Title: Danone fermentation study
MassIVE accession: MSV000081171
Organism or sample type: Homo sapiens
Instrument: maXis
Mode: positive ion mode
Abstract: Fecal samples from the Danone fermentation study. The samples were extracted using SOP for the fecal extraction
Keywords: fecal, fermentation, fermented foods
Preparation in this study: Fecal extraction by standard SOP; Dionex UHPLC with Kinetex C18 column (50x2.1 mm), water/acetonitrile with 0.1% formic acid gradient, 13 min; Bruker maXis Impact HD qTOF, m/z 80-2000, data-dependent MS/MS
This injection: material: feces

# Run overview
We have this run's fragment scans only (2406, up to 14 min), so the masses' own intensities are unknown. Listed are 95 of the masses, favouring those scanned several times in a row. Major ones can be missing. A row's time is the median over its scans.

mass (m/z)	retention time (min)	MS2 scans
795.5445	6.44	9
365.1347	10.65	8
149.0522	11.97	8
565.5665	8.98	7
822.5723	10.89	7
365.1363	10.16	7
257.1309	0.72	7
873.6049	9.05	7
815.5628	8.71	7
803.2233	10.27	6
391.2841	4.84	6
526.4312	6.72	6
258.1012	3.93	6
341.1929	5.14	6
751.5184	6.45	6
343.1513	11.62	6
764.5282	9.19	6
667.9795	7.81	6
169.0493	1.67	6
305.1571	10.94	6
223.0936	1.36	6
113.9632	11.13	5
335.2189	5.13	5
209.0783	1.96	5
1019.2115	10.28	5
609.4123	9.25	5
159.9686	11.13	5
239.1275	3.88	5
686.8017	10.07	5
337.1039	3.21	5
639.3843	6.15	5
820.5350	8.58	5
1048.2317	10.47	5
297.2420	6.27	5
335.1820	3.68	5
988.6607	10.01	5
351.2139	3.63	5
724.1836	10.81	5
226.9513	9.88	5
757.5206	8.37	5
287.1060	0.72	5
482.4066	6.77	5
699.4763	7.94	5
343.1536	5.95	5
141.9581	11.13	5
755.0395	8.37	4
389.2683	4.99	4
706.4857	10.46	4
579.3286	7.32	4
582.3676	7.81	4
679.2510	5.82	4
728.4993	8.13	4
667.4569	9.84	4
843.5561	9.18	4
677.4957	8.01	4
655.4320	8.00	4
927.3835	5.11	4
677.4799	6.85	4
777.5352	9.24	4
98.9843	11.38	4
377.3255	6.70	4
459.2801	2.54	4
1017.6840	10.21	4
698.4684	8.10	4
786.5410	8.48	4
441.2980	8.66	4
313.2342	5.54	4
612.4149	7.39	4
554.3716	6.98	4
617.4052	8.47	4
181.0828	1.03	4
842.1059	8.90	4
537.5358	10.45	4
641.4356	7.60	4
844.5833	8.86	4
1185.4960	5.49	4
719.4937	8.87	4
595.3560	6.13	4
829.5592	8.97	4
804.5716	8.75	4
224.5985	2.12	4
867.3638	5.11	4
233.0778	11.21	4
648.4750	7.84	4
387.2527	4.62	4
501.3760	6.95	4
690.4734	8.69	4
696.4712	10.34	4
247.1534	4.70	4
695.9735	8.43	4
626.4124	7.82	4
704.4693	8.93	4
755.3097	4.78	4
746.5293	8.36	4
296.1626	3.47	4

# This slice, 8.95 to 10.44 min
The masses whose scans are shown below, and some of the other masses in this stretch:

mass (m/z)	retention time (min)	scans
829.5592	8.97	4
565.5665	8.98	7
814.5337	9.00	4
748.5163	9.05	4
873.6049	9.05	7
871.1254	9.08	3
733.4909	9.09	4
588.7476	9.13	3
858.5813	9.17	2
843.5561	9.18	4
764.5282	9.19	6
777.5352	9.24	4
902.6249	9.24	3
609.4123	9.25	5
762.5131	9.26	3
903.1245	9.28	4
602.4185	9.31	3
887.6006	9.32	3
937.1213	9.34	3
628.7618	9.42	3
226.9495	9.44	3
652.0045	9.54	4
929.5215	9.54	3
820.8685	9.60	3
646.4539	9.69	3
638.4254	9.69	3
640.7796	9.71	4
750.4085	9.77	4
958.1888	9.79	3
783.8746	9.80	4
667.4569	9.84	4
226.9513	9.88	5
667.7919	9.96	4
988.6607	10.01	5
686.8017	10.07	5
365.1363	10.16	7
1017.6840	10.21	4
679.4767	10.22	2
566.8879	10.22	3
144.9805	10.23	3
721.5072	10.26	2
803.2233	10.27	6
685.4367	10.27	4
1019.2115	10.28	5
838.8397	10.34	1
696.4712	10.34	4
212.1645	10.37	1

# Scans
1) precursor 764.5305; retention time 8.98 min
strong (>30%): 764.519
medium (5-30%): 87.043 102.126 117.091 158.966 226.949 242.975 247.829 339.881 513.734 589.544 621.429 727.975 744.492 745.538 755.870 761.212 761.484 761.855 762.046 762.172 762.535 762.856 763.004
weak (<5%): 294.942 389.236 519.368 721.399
By mass alone: 117.091 C6H13O2+, 87.043 C4H7O2+.

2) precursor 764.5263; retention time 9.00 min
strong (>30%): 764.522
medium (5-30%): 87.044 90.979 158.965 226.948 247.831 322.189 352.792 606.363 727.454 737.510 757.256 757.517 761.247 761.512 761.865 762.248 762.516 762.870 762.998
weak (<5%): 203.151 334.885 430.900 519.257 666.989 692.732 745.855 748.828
Tentative composition C43H75NO8P+. A better scan would help confirm this.

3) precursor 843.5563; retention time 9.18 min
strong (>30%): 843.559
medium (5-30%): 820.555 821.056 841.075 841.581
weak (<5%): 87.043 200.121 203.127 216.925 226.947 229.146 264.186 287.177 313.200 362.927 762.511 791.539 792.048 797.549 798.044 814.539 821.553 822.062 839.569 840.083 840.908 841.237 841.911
Losses from the precursor: CH2O2 to 797.549. By mass alone: 87.043 C4H7O2+.

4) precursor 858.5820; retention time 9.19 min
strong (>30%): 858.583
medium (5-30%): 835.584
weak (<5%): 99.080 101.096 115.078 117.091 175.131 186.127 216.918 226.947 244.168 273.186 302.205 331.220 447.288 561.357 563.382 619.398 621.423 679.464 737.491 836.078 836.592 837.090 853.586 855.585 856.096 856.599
By mass alone: 117.091 C6H13O2+, 101.096 C6H13O+.

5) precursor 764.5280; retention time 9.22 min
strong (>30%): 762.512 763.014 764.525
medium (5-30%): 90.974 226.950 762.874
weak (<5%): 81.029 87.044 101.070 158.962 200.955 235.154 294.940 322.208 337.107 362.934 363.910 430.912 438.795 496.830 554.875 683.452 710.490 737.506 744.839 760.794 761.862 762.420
By mass alone: 101.070 C4H9N2O+, 87.044 C4H7O2+.

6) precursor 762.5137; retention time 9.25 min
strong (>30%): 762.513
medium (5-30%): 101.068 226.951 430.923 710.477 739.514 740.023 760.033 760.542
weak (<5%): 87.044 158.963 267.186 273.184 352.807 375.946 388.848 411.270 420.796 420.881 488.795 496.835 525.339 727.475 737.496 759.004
Losses from the precursor: H2O + NH3 to 727.475. By mass alone: 87.044 C4H7O2+.

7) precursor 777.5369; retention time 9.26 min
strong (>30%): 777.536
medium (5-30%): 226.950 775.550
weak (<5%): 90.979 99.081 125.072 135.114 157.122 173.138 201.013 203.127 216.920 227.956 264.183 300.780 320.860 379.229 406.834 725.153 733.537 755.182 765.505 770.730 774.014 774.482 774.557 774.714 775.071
By mass alone: 173.138 C7H17N4O+, 157.122 C9H17O2+.

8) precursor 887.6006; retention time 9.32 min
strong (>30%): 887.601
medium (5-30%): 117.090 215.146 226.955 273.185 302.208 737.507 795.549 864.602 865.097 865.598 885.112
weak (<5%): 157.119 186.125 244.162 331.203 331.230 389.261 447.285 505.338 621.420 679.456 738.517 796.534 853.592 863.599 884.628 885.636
Losses from the precursor: C3H9NO2 to 796.534. By mass alone: 117.090 C6H13O2+.

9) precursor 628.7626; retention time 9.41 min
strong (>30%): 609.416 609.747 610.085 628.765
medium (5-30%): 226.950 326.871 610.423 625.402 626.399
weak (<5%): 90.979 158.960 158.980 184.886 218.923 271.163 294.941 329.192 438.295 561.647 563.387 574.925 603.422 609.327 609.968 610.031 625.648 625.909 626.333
Reads as inorganic or metal-containing ion. A better scan would help confirm this.

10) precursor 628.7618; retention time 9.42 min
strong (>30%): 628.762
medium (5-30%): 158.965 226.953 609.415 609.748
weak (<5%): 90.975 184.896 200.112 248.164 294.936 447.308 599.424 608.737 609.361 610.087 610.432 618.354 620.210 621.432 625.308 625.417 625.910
Reads as inorganic or metal-containing ion. A better scan would help confirm this.

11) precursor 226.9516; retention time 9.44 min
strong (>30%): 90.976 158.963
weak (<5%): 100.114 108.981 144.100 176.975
Reads as salt cluster ion.

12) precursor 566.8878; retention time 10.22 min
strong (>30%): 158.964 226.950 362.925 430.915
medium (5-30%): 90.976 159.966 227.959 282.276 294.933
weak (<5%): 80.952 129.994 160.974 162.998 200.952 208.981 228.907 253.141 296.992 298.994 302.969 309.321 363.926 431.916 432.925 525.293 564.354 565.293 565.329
Reads as salt cluster ion.

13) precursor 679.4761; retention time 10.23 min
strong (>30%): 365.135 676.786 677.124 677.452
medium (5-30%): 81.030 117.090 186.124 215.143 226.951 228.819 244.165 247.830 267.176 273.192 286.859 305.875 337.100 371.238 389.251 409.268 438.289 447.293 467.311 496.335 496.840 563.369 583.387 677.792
No annotation.

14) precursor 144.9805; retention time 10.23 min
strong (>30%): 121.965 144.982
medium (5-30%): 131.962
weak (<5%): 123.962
Reads as inorganic or metal-containing ion.

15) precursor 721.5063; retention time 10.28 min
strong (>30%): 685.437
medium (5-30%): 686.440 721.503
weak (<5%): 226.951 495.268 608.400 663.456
Tentative composition C44H70N2O4P+. Another ion of the same compound would help confirm this. Much of the strong signal is not assigned to this ion.

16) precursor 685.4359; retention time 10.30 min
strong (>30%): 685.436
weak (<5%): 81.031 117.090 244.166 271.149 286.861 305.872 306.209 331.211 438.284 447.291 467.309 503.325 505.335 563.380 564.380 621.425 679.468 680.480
Tentative composition C42H63NaO4P+. Another ion of the same compound would help confirm this.

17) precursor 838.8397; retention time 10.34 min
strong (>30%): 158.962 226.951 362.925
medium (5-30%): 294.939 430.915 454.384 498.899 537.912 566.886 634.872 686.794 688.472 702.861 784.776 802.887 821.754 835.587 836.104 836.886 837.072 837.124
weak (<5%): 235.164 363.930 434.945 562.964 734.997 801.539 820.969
Reads as salt cluster ion.

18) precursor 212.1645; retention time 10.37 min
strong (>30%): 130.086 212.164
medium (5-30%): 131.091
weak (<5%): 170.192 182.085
Likely formula C12H21NO2 ([M+H]+, ion C12H22NO2+).
Assigned peaks: 130.086 = C6H12NO2+ loss of C6H10 | 212.164 = precursor
Possible structures for C12H21NO2 [M+H]+ (probability): 15% 1-(cyclohexylamino)cyclopentane-1-carboxylic acid, O=C(O)C1(NC2CCCCC2)CCCC1 | 4% cyclohexyl piperidine-2-carboxylate, O=C(OC1CCCCC1)C1CCCCN1 | 4% cyclohexyl piperidine-1-carboxylate, O=C(OC1CCCCC1)N1CCCCC1 | 77% not listed

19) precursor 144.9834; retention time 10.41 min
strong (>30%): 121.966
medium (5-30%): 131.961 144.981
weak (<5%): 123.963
Tentative composition C5H2N2NaS+. A better scan would help confirm this. Much of the strong signal is not assigned to this ion.

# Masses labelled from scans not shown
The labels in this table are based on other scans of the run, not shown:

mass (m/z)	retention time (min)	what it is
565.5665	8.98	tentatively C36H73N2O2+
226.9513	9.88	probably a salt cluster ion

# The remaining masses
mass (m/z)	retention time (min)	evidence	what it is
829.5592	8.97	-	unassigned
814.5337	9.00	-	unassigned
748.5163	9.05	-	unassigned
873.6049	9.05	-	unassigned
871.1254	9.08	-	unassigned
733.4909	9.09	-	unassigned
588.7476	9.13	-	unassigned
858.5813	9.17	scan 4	unassigned
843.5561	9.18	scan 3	unassigned
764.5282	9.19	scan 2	tentatively C43H75NO8P+
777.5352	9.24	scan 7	unassigned
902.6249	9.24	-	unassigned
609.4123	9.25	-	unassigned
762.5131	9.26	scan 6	unassigned
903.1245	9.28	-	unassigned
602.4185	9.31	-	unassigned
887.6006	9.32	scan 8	unassigned
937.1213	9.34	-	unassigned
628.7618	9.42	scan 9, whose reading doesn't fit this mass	unassigned
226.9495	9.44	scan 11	probably a salt cluster ion
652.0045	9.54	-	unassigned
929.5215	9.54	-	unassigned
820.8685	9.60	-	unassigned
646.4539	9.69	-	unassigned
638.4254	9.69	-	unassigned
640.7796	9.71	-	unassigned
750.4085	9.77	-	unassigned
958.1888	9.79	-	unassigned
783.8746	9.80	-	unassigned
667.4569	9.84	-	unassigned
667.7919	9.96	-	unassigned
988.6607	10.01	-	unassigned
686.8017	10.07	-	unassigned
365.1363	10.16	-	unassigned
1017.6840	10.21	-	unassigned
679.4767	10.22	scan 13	unassigned
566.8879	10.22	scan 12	probably a salt cluster ion
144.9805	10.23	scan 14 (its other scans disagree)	probably an inorganic or metal-containing ion
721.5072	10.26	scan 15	tentatively C44H70N2O4P+ (the spectrum may be mixed)
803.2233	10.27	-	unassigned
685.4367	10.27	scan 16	tentatively C42H63NaO4P+
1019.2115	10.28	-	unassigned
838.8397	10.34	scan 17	probably a salt cluster ion
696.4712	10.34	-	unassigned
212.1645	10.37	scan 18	probably C12H21NO2 [M+H]+